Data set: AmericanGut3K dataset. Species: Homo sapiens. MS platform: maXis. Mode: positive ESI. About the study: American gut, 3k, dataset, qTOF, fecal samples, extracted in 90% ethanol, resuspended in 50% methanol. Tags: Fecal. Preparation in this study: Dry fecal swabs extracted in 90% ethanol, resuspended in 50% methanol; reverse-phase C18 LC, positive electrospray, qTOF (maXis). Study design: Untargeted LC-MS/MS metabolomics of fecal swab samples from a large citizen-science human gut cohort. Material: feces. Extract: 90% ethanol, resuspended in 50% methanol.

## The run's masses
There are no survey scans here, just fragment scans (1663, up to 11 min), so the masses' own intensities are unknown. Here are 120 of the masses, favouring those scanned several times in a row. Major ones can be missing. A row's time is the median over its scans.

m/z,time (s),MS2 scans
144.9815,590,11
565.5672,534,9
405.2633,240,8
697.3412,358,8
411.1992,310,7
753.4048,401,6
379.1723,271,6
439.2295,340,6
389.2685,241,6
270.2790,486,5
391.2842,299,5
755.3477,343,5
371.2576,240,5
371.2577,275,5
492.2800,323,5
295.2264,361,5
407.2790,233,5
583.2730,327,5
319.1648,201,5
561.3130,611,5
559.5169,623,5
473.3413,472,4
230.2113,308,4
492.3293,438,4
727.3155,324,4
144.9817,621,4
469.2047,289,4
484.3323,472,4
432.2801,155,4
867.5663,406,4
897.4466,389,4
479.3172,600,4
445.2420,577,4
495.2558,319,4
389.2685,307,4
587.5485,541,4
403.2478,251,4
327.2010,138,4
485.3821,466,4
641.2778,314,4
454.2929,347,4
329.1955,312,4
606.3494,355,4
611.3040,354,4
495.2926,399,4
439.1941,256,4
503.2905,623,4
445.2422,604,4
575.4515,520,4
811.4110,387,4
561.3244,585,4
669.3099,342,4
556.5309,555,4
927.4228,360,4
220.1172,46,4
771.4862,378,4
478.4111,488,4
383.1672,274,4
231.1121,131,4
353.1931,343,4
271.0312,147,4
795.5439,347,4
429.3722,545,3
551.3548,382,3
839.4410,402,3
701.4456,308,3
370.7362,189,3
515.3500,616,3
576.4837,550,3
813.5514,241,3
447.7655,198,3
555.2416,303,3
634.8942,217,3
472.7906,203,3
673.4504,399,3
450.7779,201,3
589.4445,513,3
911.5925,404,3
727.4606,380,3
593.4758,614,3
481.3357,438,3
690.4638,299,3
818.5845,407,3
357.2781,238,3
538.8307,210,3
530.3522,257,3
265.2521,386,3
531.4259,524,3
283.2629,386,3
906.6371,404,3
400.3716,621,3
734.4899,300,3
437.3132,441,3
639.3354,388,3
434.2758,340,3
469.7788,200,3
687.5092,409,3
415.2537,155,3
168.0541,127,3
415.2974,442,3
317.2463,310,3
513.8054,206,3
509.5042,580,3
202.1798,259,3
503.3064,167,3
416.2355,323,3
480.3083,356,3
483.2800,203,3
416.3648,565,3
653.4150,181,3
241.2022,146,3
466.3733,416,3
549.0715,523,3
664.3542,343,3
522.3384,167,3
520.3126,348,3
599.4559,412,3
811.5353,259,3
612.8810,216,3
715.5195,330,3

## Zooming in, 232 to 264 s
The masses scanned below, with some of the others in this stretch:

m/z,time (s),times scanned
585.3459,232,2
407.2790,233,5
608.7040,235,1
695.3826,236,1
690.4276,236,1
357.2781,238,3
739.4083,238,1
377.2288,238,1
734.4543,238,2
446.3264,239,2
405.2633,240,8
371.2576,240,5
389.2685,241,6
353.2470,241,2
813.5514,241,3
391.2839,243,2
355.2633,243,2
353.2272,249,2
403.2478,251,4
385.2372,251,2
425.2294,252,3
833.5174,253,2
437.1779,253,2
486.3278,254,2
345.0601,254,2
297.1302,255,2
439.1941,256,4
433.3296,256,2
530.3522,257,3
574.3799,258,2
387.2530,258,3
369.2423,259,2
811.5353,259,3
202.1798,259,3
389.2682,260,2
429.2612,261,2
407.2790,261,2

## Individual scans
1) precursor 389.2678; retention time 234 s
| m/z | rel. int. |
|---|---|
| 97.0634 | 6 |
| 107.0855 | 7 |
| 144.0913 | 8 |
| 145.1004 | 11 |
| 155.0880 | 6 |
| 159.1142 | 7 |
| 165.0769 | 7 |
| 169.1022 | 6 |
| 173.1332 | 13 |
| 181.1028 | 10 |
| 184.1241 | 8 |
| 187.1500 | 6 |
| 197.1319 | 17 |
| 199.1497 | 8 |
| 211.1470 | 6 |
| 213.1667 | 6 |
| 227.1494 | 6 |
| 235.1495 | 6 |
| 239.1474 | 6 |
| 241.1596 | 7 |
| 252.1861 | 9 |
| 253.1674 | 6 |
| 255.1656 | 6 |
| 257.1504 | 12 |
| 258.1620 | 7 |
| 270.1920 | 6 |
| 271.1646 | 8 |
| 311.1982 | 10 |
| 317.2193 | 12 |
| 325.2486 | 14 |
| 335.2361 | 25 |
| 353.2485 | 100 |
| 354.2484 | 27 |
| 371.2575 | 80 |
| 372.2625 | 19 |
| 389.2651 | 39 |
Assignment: Peaks explained: 371.2575 C24H35O3+, 335.2361 C24H31O+, 197.1319 C15H17+. Composition C24H37O4+; not identified further. May be an in-source fragment.

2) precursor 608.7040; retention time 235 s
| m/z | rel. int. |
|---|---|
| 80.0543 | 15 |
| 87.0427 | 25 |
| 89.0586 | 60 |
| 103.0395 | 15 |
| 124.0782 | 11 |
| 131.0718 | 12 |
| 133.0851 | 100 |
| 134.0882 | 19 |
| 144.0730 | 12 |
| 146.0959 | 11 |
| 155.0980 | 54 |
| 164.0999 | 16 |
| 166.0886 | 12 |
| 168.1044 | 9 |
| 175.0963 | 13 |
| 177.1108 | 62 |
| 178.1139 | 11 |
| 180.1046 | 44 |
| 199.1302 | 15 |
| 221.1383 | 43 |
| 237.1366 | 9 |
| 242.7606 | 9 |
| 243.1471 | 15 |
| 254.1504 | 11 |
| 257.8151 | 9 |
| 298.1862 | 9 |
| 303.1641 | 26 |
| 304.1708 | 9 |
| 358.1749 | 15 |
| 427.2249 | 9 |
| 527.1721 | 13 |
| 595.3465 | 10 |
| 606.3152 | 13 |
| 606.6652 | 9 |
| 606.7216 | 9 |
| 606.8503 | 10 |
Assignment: Small ions: 146.0959 C10H12N+, 133.0851 C6H13O3+. Commonly read as 133.0851 (polyethylene glycol unit), though other structures fit. No confident formula. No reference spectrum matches.

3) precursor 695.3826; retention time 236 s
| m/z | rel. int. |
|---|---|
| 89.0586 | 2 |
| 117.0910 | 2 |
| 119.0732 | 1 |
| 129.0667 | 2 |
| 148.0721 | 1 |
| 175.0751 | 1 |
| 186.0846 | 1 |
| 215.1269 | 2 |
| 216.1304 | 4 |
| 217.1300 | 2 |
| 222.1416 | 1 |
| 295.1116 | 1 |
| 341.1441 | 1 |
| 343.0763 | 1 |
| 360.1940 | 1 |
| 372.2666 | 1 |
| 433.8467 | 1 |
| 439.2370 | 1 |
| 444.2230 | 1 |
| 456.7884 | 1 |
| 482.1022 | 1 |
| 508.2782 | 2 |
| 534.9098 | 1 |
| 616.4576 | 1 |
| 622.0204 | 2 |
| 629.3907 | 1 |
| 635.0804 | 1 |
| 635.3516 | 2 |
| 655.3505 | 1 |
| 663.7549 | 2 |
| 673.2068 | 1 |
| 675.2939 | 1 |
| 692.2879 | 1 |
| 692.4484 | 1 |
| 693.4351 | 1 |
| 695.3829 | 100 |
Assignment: Tentative composition C31H60NaO15+. This ion alone may not settle the call.

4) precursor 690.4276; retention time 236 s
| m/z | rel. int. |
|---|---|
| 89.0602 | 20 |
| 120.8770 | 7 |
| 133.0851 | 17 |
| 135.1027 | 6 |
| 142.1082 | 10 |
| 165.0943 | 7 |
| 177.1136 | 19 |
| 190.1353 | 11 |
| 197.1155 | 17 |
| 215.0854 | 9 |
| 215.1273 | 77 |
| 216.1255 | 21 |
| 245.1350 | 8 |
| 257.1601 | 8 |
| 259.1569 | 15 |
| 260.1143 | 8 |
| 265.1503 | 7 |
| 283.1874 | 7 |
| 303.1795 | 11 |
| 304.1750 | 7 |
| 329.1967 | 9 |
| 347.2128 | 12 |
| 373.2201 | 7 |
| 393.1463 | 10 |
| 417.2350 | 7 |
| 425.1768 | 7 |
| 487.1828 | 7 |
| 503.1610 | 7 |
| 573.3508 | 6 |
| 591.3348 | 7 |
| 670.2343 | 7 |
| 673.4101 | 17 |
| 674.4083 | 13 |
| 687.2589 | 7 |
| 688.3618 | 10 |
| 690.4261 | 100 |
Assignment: Composition C31H64NO15+; not identified further. This scan alone may not settle the call.

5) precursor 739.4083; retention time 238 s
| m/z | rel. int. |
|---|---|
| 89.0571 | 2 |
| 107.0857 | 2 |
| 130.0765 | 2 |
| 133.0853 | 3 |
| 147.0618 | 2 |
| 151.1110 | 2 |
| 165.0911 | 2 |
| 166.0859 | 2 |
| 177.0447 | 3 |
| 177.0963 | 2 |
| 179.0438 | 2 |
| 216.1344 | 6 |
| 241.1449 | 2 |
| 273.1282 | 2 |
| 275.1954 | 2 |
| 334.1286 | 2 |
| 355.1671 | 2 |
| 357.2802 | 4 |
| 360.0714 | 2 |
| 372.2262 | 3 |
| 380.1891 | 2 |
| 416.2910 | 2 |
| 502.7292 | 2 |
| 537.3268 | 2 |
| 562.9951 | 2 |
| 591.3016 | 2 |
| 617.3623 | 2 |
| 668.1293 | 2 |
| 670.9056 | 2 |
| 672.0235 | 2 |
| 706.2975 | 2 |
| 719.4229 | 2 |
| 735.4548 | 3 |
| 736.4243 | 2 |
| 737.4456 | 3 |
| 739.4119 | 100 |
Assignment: Small ions: 166.0859 C9H12NO2+, 151.1110 C10H15O+, 133.0853 C6H13O3+. Commonly read as 133.0853 (polyethylene glycol unit), though other structures fit. No confident formula. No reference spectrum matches.

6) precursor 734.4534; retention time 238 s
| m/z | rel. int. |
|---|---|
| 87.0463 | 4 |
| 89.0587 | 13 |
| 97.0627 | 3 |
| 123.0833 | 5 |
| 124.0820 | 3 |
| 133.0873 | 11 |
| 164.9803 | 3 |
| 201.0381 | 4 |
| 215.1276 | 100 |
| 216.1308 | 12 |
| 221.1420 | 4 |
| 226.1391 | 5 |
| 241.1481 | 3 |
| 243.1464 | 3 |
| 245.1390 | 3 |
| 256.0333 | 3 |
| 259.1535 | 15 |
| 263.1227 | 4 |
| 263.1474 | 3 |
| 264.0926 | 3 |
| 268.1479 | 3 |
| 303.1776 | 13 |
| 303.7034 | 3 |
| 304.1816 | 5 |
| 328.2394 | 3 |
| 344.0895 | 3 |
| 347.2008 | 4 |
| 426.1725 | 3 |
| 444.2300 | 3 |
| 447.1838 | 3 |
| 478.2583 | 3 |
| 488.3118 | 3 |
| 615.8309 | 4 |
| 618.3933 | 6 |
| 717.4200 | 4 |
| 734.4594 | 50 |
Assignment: Ion C33H68NO16+, likely [M+NH4]+ of C33H64O16; structure open. This scan alone may not settle the call.
Structure candidates for C33H64O16 [M+NH4]+, most likely first: O=C(O)CCCCCCCC(=O)OCCOCCOCCOCCOCCOCCOCCOCCOCCOCCOCCOCCO (in silico): 0.16; other: 0.84

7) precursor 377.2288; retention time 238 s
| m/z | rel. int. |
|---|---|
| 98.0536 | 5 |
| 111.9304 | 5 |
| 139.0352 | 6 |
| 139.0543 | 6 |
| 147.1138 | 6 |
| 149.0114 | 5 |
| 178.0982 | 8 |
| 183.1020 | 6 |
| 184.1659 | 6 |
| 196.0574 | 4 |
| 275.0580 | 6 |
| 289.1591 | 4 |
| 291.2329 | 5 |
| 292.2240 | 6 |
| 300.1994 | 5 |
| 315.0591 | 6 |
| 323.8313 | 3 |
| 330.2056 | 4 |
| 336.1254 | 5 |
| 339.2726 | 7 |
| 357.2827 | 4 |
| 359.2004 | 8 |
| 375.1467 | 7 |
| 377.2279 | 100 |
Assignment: Tentative composition C20H34NaO5+. This scan alone may not settle the call.

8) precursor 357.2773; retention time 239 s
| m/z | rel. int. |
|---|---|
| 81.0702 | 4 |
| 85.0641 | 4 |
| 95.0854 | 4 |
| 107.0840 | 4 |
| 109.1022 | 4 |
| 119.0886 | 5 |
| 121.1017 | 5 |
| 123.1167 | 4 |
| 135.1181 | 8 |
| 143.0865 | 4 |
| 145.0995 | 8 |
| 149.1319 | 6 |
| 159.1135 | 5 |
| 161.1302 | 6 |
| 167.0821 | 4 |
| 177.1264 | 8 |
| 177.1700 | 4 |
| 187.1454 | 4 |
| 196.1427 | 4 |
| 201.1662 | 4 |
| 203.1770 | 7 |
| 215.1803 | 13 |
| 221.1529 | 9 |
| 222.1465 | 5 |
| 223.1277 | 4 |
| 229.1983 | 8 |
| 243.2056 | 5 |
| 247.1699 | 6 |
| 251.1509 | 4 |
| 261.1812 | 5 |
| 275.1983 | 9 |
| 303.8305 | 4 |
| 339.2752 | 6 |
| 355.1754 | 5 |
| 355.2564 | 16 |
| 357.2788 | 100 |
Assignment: Tentative composition C24H37O2+. This scan alone may not settle the call.

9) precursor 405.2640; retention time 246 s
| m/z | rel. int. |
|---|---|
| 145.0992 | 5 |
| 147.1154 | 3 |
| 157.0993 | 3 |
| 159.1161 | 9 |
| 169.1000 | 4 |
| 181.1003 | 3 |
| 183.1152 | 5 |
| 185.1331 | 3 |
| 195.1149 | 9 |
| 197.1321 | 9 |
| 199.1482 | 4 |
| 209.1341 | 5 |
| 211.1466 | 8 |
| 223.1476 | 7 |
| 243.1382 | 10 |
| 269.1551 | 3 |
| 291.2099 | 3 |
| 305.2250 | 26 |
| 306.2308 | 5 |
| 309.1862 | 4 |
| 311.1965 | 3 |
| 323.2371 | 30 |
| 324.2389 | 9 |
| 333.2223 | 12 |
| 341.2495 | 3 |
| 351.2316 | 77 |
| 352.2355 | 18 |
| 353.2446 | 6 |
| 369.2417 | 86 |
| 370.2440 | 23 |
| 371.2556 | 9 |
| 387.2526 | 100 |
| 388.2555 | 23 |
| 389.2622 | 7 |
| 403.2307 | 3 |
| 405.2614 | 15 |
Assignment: Fragment formulas: 369.2417 C24H33O3+, 305.2250 C23H29+. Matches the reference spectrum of 3a-7,12-diketo-cholanic-acid. Formula C24H36O5, ion [M+H]+, structure CC(CCC(=O)O)C1CCC2C3C(=O)CC4CC(O)CCC4(C)C3CC(=O)C12C. Belongs to Lipids and lipid-like molecules / Steroids and steroid derivatives.

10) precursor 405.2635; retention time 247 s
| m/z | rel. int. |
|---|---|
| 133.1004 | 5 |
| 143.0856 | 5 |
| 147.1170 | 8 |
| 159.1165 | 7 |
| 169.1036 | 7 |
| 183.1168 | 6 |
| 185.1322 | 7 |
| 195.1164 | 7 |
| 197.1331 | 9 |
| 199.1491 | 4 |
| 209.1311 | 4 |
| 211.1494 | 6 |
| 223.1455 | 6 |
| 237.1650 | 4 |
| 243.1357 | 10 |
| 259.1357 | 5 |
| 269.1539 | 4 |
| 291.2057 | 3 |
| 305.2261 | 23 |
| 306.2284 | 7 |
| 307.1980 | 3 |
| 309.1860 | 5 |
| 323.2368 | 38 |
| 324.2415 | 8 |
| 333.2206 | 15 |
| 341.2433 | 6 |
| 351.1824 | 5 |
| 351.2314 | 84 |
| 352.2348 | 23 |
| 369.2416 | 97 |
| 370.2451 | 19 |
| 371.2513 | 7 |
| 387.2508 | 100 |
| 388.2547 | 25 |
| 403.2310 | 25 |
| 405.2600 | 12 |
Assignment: Neutral losses: H2O (water) to 387.2508, H4O2 (two waters) to 369.2416. [M+H]+ of 3a-7,12-diketo-cholanic-acid (C24H36O5); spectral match. CC(CCC(=O)O)C1CCC2C3C(=O)CC4CC(O)CCC4(C)C3CC(=O)C12C No standard was run, so an isomer is possible. Compound class: Steroids and steroid derivatives.

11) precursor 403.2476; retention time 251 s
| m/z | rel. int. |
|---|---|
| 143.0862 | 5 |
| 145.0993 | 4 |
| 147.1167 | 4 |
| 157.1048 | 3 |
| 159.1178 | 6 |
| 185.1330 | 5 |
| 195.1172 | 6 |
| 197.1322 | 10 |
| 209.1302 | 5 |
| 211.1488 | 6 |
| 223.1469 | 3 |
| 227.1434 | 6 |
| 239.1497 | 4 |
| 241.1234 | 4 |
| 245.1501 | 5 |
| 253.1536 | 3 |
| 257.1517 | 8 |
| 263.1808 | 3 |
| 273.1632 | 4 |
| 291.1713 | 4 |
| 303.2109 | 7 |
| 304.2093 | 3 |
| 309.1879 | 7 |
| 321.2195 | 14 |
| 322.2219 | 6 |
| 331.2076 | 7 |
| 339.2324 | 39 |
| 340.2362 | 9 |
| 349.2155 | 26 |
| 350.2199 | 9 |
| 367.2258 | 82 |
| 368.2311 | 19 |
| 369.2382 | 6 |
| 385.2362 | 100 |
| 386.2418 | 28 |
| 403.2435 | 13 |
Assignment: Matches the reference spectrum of Dehydrocholic acid. Formula C24H34O5, ion [M+H]+, structure CC(CCC(=O)O)C1CCC2C3C(=O)CC4CC(=O)CCC4(C)C3CC(=O)C12C. No standard was run, so an isomer is possible. (Steroids and steroid derivatives)

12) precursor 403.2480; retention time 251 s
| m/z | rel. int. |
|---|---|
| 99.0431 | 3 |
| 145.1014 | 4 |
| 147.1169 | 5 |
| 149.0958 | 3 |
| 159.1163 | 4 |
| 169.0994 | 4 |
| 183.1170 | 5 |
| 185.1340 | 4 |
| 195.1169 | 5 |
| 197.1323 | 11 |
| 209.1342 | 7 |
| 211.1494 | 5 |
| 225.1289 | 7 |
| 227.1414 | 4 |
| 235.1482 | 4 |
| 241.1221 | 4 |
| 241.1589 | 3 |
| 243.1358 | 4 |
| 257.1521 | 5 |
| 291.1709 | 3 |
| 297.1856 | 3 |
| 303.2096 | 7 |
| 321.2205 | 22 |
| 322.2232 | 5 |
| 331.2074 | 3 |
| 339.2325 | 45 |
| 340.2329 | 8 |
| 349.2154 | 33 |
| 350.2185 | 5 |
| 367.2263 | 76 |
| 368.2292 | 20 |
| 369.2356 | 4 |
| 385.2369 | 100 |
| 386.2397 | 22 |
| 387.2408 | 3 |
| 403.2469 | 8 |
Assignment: Neutral losses: H2O (water) to 385.2369, H4O2 (two waters) to 367.2263. C24H34O5, seen as [M+H]+. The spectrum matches Dehydrocholic acid, O=C1CC2C(C(=O)CC3CC(=O)CCC32C)C2CCC(C(C)CCC(=O)O)C12C (MSI level 2). Isomers are not excluded. Belongs to Steroids and steroid derivatives.

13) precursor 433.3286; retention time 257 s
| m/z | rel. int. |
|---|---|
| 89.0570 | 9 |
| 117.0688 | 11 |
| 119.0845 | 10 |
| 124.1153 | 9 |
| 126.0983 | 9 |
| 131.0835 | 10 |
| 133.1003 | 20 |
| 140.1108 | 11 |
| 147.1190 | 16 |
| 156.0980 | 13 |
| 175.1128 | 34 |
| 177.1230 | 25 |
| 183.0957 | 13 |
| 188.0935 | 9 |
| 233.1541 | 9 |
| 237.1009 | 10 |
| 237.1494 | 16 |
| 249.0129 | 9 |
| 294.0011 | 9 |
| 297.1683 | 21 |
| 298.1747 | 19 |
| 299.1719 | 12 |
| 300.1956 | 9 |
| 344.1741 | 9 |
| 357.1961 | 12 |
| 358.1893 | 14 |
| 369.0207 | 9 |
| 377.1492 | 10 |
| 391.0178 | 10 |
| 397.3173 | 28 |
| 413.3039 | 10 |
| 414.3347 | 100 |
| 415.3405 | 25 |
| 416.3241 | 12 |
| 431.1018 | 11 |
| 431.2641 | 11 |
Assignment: Small ions: 133.1003 C10H13+, 119.0845 C9H11+. No confident formula. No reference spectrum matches.

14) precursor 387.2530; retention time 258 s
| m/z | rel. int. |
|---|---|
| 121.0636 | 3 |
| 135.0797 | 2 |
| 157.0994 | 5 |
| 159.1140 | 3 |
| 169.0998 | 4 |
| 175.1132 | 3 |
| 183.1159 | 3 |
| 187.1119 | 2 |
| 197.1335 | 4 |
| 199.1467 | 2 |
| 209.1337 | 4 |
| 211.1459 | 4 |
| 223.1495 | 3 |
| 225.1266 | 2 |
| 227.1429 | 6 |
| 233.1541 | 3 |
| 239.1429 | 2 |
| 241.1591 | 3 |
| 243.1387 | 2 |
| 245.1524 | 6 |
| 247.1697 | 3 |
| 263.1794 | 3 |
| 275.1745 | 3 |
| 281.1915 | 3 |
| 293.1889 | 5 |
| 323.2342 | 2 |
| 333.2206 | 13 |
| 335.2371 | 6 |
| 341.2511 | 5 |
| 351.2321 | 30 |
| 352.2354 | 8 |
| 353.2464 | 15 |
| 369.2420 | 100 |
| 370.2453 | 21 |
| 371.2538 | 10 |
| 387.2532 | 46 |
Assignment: Peaks explained: 369.2420 C24H33O3+, 333.2206 C24H29O+, 245.1524 C16H21O2+. Composition C24H35O4+; not identified further. Likely class: Steroids and steroid derivatives.
Structure candidates for C24H34O4 [M+H]+, most likely first: 3,12-Dioxo-5beta-chol-14-en-24-oic Acid, CC(CCC(=O)O)C1CC=C2C3CCC4CC(=O)CCC4(C)C3CC(=O)C21C: 0.12; other: 0.88

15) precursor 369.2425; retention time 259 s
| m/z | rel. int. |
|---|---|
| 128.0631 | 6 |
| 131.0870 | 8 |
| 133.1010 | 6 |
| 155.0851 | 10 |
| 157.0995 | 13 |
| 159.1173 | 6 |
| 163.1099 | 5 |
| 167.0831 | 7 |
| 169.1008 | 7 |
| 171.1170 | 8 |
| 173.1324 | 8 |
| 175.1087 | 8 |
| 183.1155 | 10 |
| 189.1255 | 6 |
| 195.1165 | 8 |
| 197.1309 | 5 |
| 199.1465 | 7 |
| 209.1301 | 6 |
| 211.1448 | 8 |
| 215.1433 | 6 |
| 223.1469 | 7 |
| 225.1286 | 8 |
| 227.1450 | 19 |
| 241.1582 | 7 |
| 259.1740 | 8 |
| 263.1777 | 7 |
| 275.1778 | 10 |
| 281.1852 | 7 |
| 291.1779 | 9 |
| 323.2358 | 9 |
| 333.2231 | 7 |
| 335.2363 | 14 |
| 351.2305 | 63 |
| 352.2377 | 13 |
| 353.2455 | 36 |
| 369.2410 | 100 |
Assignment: Assigned product ions: 351.2305 C24H31O2+, 275.1778 C21H23+, 183.1155 C14H15+, 155.0851 C12H11+. Composition C24H33O3+; not identified further.

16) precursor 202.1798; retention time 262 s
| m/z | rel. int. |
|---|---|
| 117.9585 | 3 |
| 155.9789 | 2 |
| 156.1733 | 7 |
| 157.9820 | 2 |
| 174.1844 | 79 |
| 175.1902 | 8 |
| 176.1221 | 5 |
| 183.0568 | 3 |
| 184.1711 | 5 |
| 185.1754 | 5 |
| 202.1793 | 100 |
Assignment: Precursor loses CO to 174.1844. Ion C11H24NO2+, likely [M+H]+ of C11H23NO2; structure open. This scan alone may not settle the call.

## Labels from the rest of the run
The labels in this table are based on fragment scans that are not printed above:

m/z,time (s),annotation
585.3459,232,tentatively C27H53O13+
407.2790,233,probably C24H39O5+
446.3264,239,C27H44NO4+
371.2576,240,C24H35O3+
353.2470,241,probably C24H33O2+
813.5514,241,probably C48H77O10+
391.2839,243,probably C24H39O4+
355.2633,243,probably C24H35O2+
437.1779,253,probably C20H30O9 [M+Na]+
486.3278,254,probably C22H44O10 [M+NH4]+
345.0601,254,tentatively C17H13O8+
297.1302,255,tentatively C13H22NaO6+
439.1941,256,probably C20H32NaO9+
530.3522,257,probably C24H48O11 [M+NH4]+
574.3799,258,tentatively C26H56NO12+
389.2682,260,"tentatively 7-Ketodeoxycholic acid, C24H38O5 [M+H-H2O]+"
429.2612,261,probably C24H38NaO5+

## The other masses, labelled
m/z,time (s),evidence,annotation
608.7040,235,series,"probably an ethoxylated polymer, one of a series 44.026 Da apart in neutral mass"
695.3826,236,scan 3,tentatively C31H60NaO15+
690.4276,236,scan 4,probably C31H64NO15+
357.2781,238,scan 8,tentatively C24H37O2+
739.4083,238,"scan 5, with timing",probably [M+Na]+ of the molecule that gives 734.4543 (C33H64O16)
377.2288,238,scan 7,tentatively C20H34NaO5+
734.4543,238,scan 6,probably C33H64O16 [M+NH4]+
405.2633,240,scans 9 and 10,"putatively 3a-7,12-diketo-cholanic-acid, C24H36O5 [M+H]+"
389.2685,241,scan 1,probably C24H37O4+
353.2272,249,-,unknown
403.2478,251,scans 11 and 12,"putatively Dehydrocholic acid, C24H34O5 [M+H]+"
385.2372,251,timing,probably [M+H-H2O]+ of the molecule that gives 403.2478 (putatively Dehydrocholic acid)
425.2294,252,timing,probably [M+Na]+ of the molecule that gives 403.2478 (putatively Dehydrocholic acid)
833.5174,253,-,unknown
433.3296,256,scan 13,unknown
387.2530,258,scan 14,C24H35O4+
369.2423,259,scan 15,C24H33O3+
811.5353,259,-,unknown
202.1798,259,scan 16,probably C11H23NO2 [M+H]+
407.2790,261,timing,probably [M+H]+ of the molecule that gives 389.2682 (tentatively 7-Ketodeoxycholic acid)

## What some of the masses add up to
- At 238 s, 2 masses probably come from one molecule, C33H64O16: 734.4543 [M+NH4]+ and 739.4083 [M+Na]+.
- At 251 s, 3 masses probably come from one molecule, putatively Dehydrocholic acid (C24H34O5): 403.2478 [M+H]+, 425.2294 [M+Na]+ and 385.2372 [M+H-H2O]+.
- At 260 s, 2 masses probably come from one molecule, tentatively 7-Ketodeoxycholic acid (C24H38O5): 389.2682 [M+H-H2O]+ and 407.2790 [M+H]+.